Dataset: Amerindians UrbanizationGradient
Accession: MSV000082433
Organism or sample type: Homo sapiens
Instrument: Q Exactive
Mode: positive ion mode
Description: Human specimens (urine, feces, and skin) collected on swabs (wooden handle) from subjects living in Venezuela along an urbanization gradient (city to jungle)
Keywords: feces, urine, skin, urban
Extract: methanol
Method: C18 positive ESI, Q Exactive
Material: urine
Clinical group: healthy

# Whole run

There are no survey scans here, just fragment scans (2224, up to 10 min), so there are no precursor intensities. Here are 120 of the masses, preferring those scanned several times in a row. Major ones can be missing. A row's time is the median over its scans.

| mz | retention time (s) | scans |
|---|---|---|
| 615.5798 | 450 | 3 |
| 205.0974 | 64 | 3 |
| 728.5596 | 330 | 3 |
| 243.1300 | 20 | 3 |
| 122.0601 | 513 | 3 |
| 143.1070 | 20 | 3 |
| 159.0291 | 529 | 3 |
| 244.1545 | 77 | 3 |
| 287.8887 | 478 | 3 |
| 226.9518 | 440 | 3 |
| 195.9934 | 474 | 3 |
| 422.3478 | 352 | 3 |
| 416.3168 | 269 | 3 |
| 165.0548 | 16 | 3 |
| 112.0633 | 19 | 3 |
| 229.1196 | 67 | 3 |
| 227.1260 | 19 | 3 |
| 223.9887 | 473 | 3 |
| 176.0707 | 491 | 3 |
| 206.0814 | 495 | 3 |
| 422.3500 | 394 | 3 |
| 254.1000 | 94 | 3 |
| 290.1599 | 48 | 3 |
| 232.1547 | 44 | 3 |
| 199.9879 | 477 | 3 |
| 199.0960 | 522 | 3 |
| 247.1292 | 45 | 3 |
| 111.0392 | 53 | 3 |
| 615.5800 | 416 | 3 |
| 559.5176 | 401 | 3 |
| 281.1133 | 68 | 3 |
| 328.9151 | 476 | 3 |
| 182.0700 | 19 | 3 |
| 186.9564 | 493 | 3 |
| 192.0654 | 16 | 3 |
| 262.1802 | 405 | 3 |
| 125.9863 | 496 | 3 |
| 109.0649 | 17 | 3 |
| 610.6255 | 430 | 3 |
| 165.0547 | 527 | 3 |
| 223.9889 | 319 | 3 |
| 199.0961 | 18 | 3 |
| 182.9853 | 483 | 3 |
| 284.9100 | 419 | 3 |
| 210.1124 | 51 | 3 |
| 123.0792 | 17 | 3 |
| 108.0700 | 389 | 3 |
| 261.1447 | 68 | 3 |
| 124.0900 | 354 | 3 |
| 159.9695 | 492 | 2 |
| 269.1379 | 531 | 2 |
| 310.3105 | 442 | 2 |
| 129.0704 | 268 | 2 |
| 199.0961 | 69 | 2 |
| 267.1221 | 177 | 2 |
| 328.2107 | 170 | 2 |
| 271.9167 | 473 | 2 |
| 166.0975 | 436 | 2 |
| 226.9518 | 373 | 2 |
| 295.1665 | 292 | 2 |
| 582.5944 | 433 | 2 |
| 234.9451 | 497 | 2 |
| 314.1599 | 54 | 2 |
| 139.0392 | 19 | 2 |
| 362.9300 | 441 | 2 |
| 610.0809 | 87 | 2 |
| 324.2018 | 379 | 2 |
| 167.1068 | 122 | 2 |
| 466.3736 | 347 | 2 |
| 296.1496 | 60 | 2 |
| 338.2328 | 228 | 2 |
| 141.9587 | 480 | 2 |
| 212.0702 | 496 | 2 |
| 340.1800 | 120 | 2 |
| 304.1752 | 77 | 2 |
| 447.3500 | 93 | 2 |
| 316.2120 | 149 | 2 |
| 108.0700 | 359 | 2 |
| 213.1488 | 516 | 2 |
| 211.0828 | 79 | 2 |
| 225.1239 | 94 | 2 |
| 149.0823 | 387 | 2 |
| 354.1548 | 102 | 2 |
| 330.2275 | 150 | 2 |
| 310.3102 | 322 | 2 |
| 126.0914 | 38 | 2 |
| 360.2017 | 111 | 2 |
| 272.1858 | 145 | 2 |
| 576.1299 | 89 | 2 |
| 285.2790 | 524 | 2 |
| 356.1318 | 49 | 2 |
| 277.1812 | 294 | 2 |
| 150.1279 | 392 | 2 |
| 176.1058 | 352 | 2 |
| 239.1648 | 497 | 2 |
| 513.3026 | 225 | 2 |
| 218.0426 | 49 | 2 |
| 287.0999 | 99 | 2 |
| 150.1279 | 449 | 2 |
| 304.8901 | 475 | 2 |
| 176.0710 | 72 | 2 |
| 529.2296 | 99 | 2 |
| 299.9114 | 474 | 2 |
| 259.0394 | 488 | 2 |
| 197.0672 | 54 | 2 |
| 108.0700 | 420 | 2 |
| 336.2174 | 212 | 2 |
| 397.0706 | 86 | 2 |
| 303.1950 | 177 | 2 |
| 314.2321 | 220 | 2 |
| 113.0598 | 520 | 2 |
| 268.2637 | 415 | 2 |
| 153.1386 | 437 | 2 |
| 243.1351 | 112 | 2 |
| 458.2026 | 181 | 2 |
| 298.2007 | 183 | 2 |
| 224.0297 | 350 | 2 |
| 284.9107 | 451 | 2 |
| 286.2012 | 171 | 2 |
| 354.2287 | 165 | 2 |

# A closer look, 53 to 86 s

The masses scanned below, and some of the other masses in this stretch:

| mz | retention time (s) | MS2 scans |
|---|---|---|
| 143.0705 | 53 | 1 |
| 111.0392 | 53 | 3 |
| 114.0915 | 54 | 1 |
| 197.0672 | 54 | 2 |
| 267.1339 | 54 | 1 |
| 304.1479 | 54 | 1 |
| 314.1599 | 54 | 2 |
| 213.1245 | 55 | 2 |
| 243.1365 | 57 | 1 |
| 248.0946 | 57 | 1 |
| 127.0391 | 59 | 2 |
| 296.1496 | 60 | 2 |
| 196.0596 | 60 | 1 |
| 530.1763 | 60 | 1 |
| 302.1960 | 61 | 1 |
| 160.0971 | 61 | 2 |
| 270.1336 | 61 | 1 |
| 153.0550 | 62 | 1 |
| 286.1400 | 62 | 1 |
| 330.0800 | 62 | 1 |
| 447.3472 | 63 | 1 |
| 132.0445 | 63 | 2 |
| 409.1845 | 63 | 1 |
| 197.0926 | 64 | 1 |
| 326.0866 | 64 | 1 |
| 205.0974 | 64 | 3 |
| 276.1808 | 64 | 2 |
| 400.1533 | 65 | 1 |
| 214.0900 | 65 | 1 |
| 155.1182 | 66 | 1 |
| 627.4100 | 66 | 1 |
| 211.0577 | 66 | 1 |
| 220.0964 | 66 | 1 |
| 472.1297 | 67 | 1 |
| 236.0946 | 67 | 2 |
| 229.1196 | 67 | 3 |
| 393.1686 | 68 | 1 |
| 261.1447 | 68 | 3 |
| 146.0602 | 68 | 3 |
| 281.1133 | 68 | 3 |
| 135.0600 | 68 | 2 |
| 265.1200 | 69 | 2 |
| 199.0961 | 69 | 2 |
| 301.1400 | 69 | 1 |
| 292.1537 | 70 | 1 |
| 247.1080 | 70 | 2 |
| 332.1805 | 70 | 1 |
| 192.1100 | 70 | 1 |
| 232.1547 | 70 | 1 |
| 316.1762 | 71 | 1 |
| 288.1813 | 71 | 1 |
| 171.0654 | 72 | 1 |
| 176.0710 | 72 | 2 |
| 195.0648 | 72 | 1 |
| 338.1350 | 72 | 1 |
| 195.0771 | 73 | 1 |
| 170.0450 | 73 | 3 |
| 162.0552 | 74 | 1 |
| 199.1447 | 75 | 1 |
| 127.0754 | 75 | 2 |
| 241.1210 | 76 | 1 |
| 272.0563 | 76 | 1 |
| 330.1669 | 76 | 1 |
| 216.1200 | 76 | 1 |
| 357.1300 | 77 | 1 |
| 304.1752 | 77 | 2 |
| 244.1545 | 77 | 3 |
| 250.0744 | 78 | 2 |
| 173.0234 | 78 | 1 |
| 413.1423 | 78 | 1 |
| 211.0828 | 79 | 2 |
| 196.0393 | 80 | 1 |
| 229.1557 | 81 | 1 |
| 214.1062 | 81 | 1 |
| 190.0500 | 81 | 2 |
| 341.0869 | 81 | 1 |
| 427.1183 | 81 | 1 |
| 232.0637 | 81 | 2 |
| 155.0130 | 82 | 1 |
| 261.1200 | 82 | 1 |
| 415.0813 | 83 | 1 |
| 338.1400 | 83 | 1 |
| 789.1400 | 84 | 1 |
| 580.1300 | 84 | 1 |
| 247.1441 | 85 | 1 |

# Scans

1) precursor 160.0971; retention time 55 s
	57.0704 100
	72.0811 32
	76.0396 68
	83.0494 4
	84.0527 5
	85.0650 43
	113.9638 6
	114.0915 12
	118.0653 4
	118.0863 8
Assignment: Ion C7H14NO3+, likely [M+H]+ of C7H13NO3; structure open. Class: Carboxylic acids and derivatives.
Peak assignments: 57.0704 = C4H9+; 72.0811 = C4H10N+ loss of C3H4O3; 76.0396 = C2H6NO2+ loss of C5H8O; 83.0494 = C5H7O+ loss of C2H7NO2; 85.0650 = C5H9O+ loss of C2H5NO2; 114.0915 = C6H12NO+ loss of CH2O2; 118.0863 = C5H12NO2+ loss of C2H2O
Candidates for C7H13NO3 [M+H]+, with the chance of each: Gly-C5:0, CCCCC(=O)NCC(=O)O (0.18); Isovalerylglycine, CC(C)CC(=O)NCC(=O)O (0.08); none of these (0.74)

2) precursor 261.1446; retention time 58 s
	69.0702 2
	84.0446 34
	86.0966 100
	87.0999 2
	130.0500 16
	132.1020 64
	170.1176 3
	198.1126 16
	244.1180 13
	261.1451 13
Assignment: C11H20N2O5, seen as [M+H]+. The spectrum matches gamma-Glutamylleucine, CC(C)CC(NC(=O)CCC(N)C(=O)O)C(=O)O (MSI level 2). Regioisomers cannot be ruled out by MS2.
Peak assignments: 84.0446 = C4H6NO+; 86.0966 = C5H12N+; 130.0500 = C5H8NO3+; 132.1020 = C6H14NO2+; 170.1176 = C9H16NO2+ loss of C2H5NO3; 198.1126 = C10H16NO3+ loss of CH5NO2; 244.1180 = C11H18NO5+ loss of NH3; 261.1451 = C11H21N2O5+ (precursor)

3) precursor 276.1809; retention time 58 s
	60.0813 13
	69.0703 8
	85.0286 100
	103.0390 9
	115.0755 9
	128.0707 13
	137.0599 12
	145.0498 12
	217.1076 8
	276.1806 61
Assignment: acylcarnitine; CAR 6:0;O; C13H25NO5; [M+H]+.
Peak assignments: 60.0813 = C3H10N+; 69.0703 = C5H9+; 85.0286 = C4H5O2+; 103.0390 = C4H7O3+; 115.0755 = C6H11O2+; 128.0707 = C6H10NO2+; 137.0599 = C8H9O2+; 145.0498 = C6H9O4+; 217.1076 = C10H17O5+ loss of C3H9N; 276.1806 = C13H26NO5+ (precursor)

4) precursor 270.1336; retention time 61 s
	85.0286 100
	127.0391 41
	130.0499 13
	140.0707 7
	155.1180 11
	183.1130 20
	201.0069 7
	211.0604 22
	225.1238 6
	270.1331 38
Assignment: Ion formula probably C13H20NO5+.
Peak assignments: 85.0286 = C4H5O2+; 127.0391 = C6H7O3+; 130.0499 = C5H8NO3+; 140.0707 = C7H10NO2+; 211.0604 = C10H11O5+ loss of C3H9N; 270.1331 = C13H20NO5+ (precursor)

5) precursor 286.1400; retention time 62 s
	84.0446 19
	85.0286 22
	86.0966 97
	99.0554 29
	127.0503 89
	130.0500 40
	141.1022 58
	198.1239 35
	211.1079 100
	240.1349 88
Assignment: Ion C12H20N3O5+, likely [M+H]+ of C12H19N3O5; structure open.
Peak assignments: 84.0446 = C4H6NO+; 85.0286 = C4H5O2+; 86.0966 = C5H12N+; 99.0554 = C4H7N2O+; 127.0503 = C5H7N2O2+; 130.0500 = C5H8NO3+; 141.1022 = C7H13N2O+; 198.1239 = C9H16N3O2+ loss of C3H4O3; 211.1079 = C10H15N2O3+ loss of C2H5NO2; 240.1349 = C11H18N3O3+ loss of CH2O2

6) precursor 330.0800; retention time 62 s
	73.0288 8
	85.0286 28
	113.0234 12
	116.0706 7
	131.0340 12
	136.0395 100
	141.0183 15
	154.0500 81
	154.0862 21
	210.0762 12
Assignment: Ion C13H16NO9+, likely [M+H]+ of C13H15NO9; structure open. Class: Organooxygen compounds.
Peak assignments: 73.0288 = C3H5O2+; 85.0286 = C4H5O2+; 113.0234 = C5H5O3+; 116.0706 = C5H10NO2+; 131.0340 = C5H7O4+; 136.0395 = C7H6NO2+; 141.0183 = C6H5O4+; 154.0500 = C7H8NO3+; 154.0862 = C8H12NO2+; 210.0762 = C10H12NO4+

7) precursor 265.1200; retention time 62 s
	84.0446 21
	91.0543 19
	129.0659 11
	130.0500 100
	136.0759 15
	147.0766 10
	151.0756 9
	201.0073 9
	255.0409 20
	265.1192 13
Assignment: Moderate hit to Phenylacetylglutamine, NC(=O)CCC(NC(=O)Cc1ccccc1)C(=O)O; C13H16N2O4 as [M+H]+. The formula is firmer than the structure.
Peak assignments: 84.0446 = C4H6NO+; 91.0543 = C7H7+; 129.0659 = C5H9N2O2+; 130.0500 = C5H8NO3+; 136.0759 = C8H10NO+; 147.0766 = C5H11N2O3+; 265.1192 = C13H17N2O4+ (precursor)

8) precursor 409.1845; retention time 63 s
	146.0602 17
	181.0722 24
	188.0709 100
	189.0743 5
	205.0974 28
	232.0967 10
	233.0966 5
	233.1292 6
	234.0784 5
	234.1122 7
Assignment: Ion formula probably C22H25N4O4+. Another ion of the same compound would help confirm this.
Peak assignments: 146.0602 = C9H8NO+; 181.0722 = C7H9N4O2+; 188.0709 = C11H10NO2+; 205.0974 = C11H13N2O2+; 232.0967 = C13H14NO3+; 233.0966 = C17H13O+; 233.1292 = C13H17N2O2+; 234.1122 = C13H16NO3+

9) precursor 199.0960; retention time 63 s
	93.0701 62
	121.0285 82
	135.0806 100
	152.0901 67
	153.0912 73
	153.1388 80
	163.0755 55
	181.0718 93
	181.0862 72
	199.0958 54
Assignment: The ion is C10H15O4+.
Peak assignments: 93.0701 = C7H9+; 121.0285 = C7H5O2+; 135.0806 = C9H11O+ loss of CH2O2 + H2O; 153.0912 = C9H13O2+ loss of CH2O2; 163.0755 = C10H11O2+ loss of 2 H2O; 181.0862 = C10H13O3+ loss of H2O; 199.0958 = C10H15O4+ (precursor)

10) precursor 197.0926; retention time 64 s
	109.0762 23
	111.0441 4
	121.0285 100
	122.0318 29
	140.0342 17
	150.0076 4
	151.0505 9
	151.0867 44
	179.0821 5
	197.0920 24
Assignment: The ion is C9H13N2O3+.
Peak assignments: 109.0762 = C6H9N2+ loss of C3H4O3; 111.0441 = C6H7O2+ loss of C3H6N2O; 121.0285 = C7H5O2+ loss of C2H8N2O; 140.0342 = C6H6NO3+ loss of C3H7N; 151.0505 = C7H7N2O2+ loss of C2H6O; 151.0867 = C8H11N2O+ loss of CH2O2; 179.0821 = C9H11N2O2+ loss of H2O; 197.0920 = C9H13N2O3+ (precursor)

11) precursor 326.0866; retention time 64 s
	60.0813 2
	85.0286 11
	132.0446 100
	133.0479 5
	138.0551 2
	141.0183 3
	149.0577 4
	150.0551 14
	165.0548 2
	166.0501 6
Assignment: Ion formula probably C14H16NO8+.
Peak assignments: 85.0286 = C4H5O2+; 132.0446 = C8H6NO+; 150.0551 = C8H8NO2+; 166.0501 = C8H8NO3+

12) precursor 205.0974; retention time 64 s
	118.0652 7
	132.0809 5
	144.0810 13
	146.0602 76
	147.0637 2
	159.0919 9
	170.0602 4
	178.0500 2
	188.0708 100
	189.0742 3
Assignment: Neutral formula C11H12N2O2 ([M+H]+); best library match Tryptophan, SMILES NC(Cc1c[nH]c2ccccc12)C(=O)O. Ambiguous: O=C(O)CNCc1c[nH]c2ccccc12 fits too.
Peak assignments: 118.0652 = C8H8N+ loss of C3H5NO2; 132.0809 = C9H10N+ loss of C2H3NO2; 144.0810 = C10H10N+ loss of CH3NO2; 146.0602 = C9H8NO+ loss of C2H5NO; 159.0919 = C10H11N2+ loss of CH2O2; 170.0602 = C11H8NO+ loss of H2O + NH3; 188.0708 = C11H10NO2+ loss of NH3

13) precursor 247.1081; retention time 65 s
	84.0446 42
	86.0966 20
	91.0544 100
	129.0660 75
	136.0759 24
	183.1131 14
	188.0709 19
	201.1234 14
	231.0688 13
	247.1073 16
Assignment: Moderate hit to Antineoplaston A10, O=C1CCC(NC(=O)Cc2ccccc2)C(=O)N1; C13H14N2O3 as [M+H]+. The formula is firmer than the structure.
Peak assignments: 84.0446 = C4H6NO+; 91.0544 = C7H7+; 129.0660 = C5H9N2O2+; 136.0759 = C8H10NO+; 247.1073 = C13H15N2O3+ (precursor)

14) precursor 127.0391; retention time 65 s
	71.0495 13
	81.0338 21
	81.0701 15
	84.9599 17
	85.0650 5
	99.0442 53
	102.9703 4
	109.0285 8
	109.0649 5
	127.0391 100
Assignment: The ion is C6H7O3+.
Peak assignments: 71.0495 = C4H7O+ loss of C2O2; 81.0338 = C5H5O+ loss of CH2O2; 99.0442 = C5H7O2+ loss of CO; 109.0285 = C6H5O2+ loss of H2O; 127.0391 = C6H7O3+ (precursor)

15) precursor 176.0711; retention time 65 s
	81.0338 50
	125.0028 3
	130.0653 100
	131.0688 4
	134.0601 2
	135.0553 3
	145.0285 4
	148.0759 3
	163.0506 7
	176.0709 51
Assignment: The ion is C10H10NO2+.
Peak assignments: 81.0338 = C5H5O+ loss of C5H5NO; 130.0653 = C9H8N+ loss of CH2O2; 176.0709 = C10H10NO2+ (precursor)

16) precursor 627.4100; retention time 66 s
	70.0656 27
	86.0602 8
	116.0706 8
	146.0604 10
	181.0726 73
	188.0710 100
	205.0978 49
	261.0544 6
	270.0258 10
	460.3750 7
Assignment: Low-mass fragments fit 116.0706 C5H10NO2+, 86.0602 C4H8NO+, 70.0656 C4H8N+. Possible markers: 70.0656 (proline immonium).

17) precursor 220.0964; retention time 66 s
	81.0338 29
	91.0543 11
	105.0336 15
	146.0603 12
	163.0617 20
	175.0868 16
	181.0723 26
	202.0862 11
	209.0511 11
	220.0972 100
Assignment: Ion formula probably C12H14NO3+.
Peak assignments: 81.0338 = C5H5O+; 91.0543 = C7H7+; 105.0336 = C7H5O+; 146.0603 = C9H8NO+ loss of C3H6O2; 202.0862 = C12H12NO2+ loss of H2O; 220.0972 = C12H14NO3+ (precursor)

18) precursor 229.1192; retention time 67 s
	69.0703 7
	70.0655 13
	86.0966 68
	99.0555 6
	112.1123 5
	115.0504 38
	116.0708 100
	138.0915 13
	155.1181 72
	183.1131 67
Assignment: Ion C10H17N2O4+, likely [M+H]+ of C10H16N2O4; structure open.
Peak assignments: 69.0703 = C5H9+; 70.0655 = C4H8N+; 86.0966 = C5H12N+; 99.0555 = C4H7N2O+; 112.1123 = C7H14N+; 115.0504 = C4H7N2O2+; 116.0708 = C5H10NO2+; 138.0915 = C8H12NO+ loss of C2H5NO3; 155.1181 = C8H15N2O+ loss of C2H2O3; 183.1131 = C9H15N2O2+ loss of CH2O2

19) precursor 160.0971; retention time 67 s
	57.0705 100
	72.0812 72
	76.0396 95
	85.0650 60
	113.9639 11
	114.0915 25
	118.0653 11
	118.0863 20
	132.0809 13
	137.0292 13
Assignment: Ion C7H14NO3+, likely [M+H]+ of C7H13NO3; structure open.
Peak assignments: 57.0705 = C4H9+; 72.0812 = C4H10N+ loss of C3H4O3; 76.0396 = C2H6NO2+ loss of C5H8O; 85.0650 = C5H9O+ loss of C2H5NO2; 114.0915 = C6H12NO+ loss of CH2O2; 118.0863 = C5H12NO2+ loss of C2H2O
Candidates for C7H13NO3 [M+H]+, with the chance of each: Gly-C5:0, CCCCC(=O)NCC(=O)O (0.17); Isovalerylglycine, CC(C)CC(=O)NCC(=O)O (0.08); none of these (0.75)

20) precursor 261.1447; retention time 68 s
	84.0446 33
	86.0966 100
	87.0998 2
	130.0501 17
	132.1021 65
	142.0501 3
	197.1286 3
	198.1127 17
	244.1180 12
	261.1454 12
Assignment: [M+H]+, C11H20N2O5, CC(C)CC(NC(=O)CCC(N)C(=O)O)C(=O)O, gamma-Glutamylleucine [level 2] No standard was run, so an isomer is possible.
Peak assignments: 84.0446 = C4H6NO+; 86.0966 = C5H12N+; 130.0501 = C5H8NO3+; 132.1021 = C6H14NO2+; 142.0501 = C6H8NO3+; 198.1127 = C10H16NO3+ loss of CH5NO2; 244.1180 = C11H18NO5+ loss of NH3; 261.1454 = C11H21N2O5+ (precursor)

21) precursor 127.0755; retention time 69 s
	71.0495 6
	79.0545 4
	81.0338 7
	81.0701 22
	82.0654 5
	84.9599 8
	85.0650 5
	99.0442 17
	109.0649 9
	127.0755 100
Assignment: The ion is C7H11O2+.
Peak assignments: 71.0495 = C4H7O+ loss of C3H4O; 79.0545 = C6H7+ loss of CH4O2; 81.0338 = C5H5O+ loss of C2H6O; 81.0701 = C6H9+ loss of CH2O2; 85.0650 = C5H9O+ loss of C2H2O; 99.0442 = C5H7O2+ loss of C2H4; 109.0649 = C7H9O+ loss of H2O; 127.0755 = C7H11O2+ (precursor)

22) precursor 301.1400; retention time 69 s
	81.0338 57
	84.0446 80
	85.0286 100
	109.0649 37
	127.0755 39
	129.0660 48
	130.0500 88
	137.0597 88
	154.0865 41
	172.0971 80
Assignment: Ion C13H21N2O6+, likely [M+H]+ of C13H20N2O6; structure open.
Peak assignments: 81.0338 = C5H5O+; 84.0446 = C4H6NO+; 85.0286 = C4H5O2+; 109.0649 = C7H9O+; 127.0755 = C7H11O2+; 129.0660 = C5H9N2O2+; 130.0500 = C5H8NO3+; 137.0597 = C8H9O2+; 154.0865 = C8H12NO2+; 172.0971 = C8H14NO3+

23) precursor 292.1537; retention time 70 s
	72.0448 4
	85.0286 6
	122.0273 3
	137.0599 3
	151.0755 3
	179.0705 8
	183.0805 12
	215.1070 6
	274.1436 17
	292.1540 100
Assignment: Ion C16H22NO4+, likely [M+H]+ of C16H21NO4; structure open.
Peak assignments: 72.0448 = C3H6NO+; 85.0286 = C4H5O2+; 137.0599 = C8H9O2+; 151.0755 = C9H11O2+; 179.0705 = C10H11O3+; 183.0805 = C13H11O+; 215.1070 = C14H15O2+ loss of C2H7NO2; 274.1436 = C16H20NO3+ loss of H2O; 292.1540 = C16H22NO4+ (precursor)

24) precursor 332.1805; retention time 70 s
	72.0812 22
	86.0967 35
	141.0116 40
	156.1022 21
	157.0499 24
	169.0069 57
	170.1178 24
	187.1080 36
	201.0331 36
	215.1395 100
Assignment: Ion C14H26N3O6+, likely [M+H]+ of C14H25N3O6; structure open.
Peak assignments: 72.0812 = C4H10N+; 86.0967 = C5H12N+; 156.1022 = C8H14NO2+; 157.0499 = C7H9O4+; 170.1178 = C9H16NO2+; 187.1080 = C8H15N2O3+; 215.1395 = C10H19N2O3+

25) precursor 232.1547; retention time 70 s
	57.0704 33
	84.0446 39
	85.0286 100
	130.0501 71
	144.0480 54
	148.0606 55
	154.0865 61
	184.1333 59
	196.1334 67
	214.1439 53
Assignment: Level 3: CAR 4:0 | C11H21NO4 | [M+H]+.
Peak assignments: 57.0704 = C4H9+; 84.0446 = C4H6NO+; 85.0286 = C4H5O2+; 130.0501 = C5H8NO3+; 148.0606 = C5H10NO4+ loss of C6H12; 154.0865 = C8H12NO2+; 184.1333 = C10H18NO2+ loss of CH4O2; 196.1334 = C11H18NO2+ loss of 2 H2O; 214.1439 = C11H20NO3+ loss of H2O

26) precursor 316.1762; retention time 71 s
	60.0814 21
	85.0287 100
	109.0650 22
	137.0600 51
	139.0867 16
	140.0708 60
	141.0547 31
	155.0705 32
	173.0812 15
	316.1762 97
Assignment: acylcarnitine; CAR 8:2;O2; C15H25NO6; [M+H]+.
Peak assignments: 60.0814 = C3H10N+; 85.0287 = C4H5O2+; 109.0650 = C7H9O+; 137.0600 = C8H9O2+; 140.0708 = C7H10NO2+; 141.0547 = C7H9O3+; 155.0705 = C8H11O3+; 173.0812 = C8H13O4+; 316.1762 = C15H26NO6+ (precursor)

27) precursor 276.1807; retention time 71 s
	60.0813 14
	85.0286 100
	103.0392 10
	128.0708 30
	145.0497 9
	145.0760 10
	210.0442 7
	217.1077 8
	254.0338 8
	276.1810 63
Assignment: acylcarnitine; CAR 6:0;O; C13H25NO5; [M+H]+.
Peak assignments: 60.0813 = C3H10N+; 85.0286 = C4H5O2+; 103.0392 = C4H7O3+; 128.0708 = C6H10NO2+; 145.0497 = C6H9O4+; 217.1077 = C10H17O5+ loss of C3H9N; 276.1810 = C13H26NO5+ (precursor)

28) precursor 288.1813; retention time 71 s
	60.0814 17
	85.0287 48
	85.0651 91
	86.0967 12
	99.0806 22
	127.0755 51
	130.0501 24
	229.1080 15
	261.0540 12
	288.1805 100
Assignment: Fragments are those of a acylcarnitine. Mass fits CAR 7:1;O, C14H25NO5, as [M+H]+.
Peak assignments: 60.0814 = C3H10N+; 85.0287 = C4H5O2+; 85.0651 = C5H9O+; 86.0967 = C5H12N+; 99.0806 = C6H11O+; 127.0755 = C7H11O2+; 130.0501 = C5H8NO3+; 229.1080 = C11H17O5+ loss of C3H9N; 288.1805 = C14H26NO5+ (precursor)

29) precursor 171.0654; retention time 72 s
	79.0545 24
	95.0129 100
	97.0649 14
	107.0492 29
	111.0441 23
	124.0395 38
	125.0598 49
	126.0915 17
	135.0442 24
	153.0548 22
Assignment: Ion C8H11O4+, likely [M+H]+ of C8H10O4; structure open.
Peak assignments: 79.0545 = C6H7+ loss of C2H4O4; 95.0129 = C5H3O2+ loss of C3H8O2; 97.0649 = C6H9O+ loss of C2H2O3; 107.0492 = C7H7O+ loss of CH2O2 + H2O; 111.0441 = C6H7O2+ loss of C2H4O2; 125.0598 = C7H9O2+ loss of CH2O2; 135.0442 = C8H7O2+ loss of 2 H2O; 153.0548 = C8H9O3+ loss of H2O

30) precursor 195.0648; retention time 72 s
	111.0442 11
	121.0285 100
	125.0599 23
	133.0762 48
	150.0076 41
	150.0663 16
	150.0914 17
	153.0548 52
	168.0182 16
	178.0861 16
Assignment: Ion formula probably C10H11O4+.
Peak assignments: 111.0442 = C6H7O2+ loss of C4H4O2; 121.0285 = C7H5O2+ loss of C3H6O2; 125.0599 = C7H9O2+ loss of C3H2O2; 153.0548 = C8H9O3+ loss of C2H2O

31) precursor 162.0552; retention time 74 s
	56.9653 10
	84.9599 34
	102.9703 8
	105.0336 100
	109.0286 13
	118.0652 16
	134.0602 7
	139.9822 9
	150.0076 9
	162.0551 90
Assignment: The ion is C9H8NO2+. Possibly formed in the source.
Peak assignments: 105.0336 = C7H5O+ loss of C2H3NO; 109.0286 = C6H5O2+ loss of C3H3N; 118.0652 = C8H8N+ loss of CO2; 134.0602 = C8H8NO+ loss of CO; 162.0551 = C9H8NO2+ (precursor)

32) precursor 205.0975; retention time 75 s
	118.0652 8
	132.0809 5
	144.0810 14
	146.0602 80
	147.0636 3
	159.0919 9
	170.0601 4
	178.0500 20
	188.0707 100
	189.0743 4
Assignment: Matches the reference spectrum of Tryptophan. Formula C11H12N2O2, ion [M+H]+, structure NC(Cc1c[nH]c2ccccc12)C(=O)O. The spectrum does not separate it from O=C(O)CNCc1c[nH]c2ccccc12.
Peak assignments: 118.0652 = C8H8N+ loss of C3H5NO2; 132.0809 = C9H10N+ loss of C2H3NO2; 144.0810 = C10H10N+ loss of CH3NO2; 146.0602 = C9H8NO+ loss of C2H5NO; 159.0919 = C10H11N2+ loss of CH2O2; 170.0601 = C11H8NO+ loss of H2O + NH3; 188.0707 = C11H10NO2+ loss of NH3

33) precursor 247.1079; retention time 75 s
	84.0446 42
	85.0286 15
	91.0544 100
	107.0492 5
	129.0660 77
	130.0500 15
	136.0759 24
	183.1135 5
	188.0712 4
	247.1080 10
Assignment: C13H14N2O3, [M+H]+: Antineoplaston A10 or an isomer (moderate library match). O=C1CCC(NC(=O)Cc2ccccc2)C(=O)N1.
Peak assignments: 84.0446 = C4H6NO+; 91.0544 = C7H7+; 129.0660 = C5H9N2O2+; 136.0759 = C8H10NO+; 247.1080 = C13H15N2O3+ (precursor)

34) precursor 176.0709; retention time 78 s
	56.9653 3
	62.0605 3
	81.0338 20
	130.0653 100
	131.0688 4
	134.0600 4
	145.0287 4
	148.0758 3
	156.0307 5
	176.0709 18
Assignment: [M+H]+ of C10H9NO2; a weak lead is Indole-3-acetic acid, O=C(O)Cc1c[nH]c2ccccc12 or something close to it. Class: Indoles and derivatives.
Peak assignments: 81.0338 = C5H5O+ loss of C5H5NO; 130.0653 = C9H8N+ loss of CH2O2; 145.0287 = C9H5O2+ loss of CH5N; 176.0709 = C10H10NO2+ (precursor)
Candidates for C10H9NO2 [M+H]+, with the chance of each: Indole-3-acetic acid, O=C(O)Cc1c[nH]c2ccccc12 (0.46); 1H-indol-3-ylmethyl formate, O=COCc1c[nH]c2ccccc12 (0.04); none of these (0.50)

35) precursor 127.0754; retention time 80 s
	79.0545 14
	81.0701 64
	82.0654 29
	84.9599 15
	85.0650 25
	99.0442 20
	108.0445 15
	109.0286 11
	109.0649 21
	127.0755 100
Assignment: The ion is C7H11O2+.
Peak assignments: 79.0545 = C6H7+ loss of CH4O2; 81.0701 = C6H9+ loss of CH2O2; 85.0650 = C5H9O+ loss of C2H2O; 99.0442 = C5H7O2+ loss of C2H4; 109.0649 = C7H9O+ loss of H2O; 127.0755 = C7H11O2+ (precursor)

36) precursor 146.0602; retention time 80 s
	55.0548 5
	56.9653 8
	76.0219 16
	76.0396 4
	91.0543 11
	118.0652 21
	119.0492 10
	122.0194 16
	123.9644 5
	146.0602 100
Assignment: Ion formula probably C9H8NO+. Possibly formed in the source.

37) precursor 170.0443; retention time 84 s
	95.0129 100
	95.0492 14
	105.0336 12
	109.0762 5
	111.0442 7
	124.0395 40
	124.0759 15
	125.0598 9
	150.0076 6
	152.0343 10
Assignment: [M+H]+ of C7H7NO4; best candidate, uncertain: N-(2-furoyl)glycine, O=C(O)CNC(=O)c1ccco1.
Peak assignments: 95.0129 = C5H3O2+ loss of C2H5NO2; 95.0492 = C6H7O+ loss of CHNO3; 111.0442 = C6H7O2+ loss of CHNO2; 124.0395 = C6H6NO2+ loss of CH2O2; 152.0343 = C7H6NO3+ loss of H2O
Candidates for C7H7NO4 [M+H]+, with the chance of each: N-(2-furoyl)glycine, O=C(O)CNC(=O)c1ccco1 (0.58); none of these (0.42)

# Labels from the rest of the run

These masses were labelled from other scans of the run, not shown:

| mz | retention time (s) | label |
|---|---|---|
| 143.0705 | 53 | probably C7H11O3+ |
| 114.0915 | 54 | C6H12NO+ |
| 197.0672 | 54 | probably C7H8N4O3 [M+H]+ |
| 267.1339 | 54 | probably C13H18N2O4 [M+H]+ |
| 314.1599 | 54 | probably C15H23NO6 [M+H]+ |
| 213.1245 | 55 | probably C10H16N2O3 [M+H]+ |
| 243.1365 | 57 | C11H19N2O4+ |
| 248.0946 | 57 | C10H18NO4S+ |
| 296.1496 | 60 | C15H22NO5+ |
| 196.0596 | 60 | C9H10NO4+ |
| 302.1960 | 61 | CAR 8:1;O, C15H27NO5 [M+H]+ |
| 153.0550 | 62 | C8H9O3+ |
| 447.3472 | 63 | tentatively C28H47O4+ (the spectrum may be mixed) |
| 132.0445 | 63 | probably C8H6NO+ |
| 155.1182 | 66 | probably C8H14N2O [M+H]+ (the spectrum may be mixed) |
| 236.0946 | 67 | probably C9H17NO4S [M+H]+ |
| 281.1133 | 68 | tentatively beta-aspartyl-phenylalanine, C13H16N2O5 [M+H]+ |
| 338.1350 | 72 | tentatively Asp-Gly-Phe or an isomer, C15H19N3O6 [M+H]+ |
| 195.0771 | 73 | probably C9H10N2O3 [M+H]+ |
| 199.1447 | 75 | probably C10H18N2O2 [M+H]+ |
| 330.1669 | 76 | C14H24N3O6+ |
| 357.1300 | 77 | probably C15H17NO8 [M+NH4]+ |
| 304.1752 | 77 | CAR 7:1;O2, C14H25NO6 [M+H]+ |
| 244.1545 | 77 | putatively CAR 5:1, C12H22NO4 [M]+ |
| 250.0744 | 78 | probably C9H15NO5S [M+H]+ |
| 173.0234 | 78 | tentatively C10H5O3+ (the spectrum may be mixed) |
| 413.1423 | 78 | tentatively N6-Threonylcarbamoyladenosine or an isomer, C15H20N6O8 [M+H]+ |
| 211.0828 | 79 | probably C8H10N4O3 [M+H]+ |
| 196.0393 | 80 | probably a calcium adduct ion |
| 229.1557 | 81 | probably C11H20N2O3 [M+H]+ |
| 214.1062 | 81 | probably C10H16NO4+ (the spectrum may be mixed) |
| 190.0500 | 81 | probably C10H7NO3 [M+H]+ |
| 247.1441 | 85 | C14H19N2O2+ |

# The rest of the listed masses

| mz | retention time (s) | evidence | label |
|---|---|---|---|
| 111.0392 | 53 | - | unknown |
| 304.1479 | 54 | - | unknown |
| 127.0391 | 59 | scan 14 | C6H7O3+ |
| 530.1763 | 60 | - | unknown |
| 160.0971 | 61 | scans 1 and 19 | probably C7H13NO3 [M+H]+ |
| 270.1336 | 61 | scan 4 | tentatively C13H20NO5+ |
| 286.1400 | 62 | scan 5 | probably C12H19N3O5 [M+H]+ |
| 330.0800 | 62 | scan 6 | probably C13H15NO9 [M+H]+ |
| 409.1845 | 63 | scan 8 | tentatively C22H25N4O4+ |
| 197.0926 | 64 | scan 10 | C9H13N2O3+ |
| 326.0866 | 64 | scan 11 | tentatively C14H16NO8+ |
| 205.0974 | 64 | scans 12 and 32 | putatively Tryptophan or an isomer, C11H12N2O2 [M+H]+ |
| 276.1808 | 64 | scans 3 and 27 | CAR 6:0;O, C13H25NO5 [M+H]+ |
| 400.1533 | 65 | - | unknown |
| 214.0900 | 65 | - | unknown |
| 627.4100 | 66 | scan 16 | unknown |
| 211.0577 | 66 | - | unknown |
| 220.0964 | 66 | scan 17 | tentatively C12H14NO3+ |
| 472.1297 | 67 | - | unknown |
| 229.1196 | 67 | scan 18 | probably C10H16N2O4 [M+H]+ |
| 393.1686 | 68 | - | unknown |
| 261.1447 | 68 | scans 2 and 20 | putatively gamma-Glutamylleucine or an isomer, C11H20N2O5 [M+H]+ |
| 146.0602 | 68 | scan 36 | tentatively C9H8NO+ |
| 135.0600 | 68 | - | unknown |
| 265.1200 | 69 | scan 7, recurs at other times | tentatively Phenylacetylglutamine or an isomer, C13H16N2O4 [M+H]+ (perhaps background, or a peak's tail) |
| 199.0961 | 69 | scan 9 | C10H15O4+ |
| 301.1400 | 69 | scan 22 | probably C13H20N2O6 [M+H]+ |
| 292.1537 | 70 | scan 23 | probably C16H21NO4 [M+H]+ |
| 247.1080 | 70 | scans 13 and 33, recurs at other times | tentatively Antineoplaston A10 or an isomer, C13H14N2O3 [M+H]+ (perhaps background, or a peak's tail) |
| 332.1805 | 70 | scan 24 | probably C14H25N3O6 [M+H]+ |
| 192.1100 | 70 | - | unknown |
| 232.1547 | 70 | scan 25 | CAR 4:0, C11H21NO4 [M+H]+ |
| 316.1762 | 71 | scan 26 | CAR 8:2;O2, C15H25NO6 [M+H]+ |
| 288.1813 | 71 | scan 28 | CAR 7:1;O, C14H25NO5 [M+H]+ |
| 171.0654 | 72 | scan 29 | probably C8H10O4 [M+H]+ |
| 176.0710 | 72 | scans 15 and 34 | tentatively Indole-3-acetic acid or an isomer, C10H9NO2 [M+H]+ |
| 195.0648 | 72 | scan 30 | tentatively C10H11O4+ |
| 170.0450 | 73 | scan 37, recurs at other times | tentatively N-(2-furoyl)glycine, C7H7NO4 [M+H]+ (perhaps background, or a peak's tail) |
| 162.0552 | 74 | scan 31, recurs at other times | C9H8NO2+ (perhaps background, or a peak's tail) |
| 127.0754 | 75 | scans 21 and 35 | C7H11O2+ |
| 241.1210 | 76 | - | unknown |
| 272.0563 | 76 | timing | probably [M+Na]+ of the molecule that gives 250.0744 (C9H15NO5S) |
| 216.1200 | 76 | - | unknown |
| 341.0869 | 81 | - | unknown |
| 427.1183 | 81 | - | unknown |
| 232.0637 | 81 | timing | probably [M+H-H2O]+ of the molecule that gives 250.0744 (C9H15NO5S) |
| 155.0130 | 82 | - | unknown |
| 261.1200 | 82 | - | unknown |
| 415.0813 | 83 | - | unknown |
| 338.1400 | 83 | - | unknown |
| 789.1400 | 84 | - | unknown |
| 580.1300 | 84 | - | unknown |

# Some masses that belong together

- At 78 s, 3 masses probably come from one molecule, C9H15NO5S: 250.0744 [M+H]+, 272.0563 [M+Na]+ and 232.0637 [M+H-H2O]+.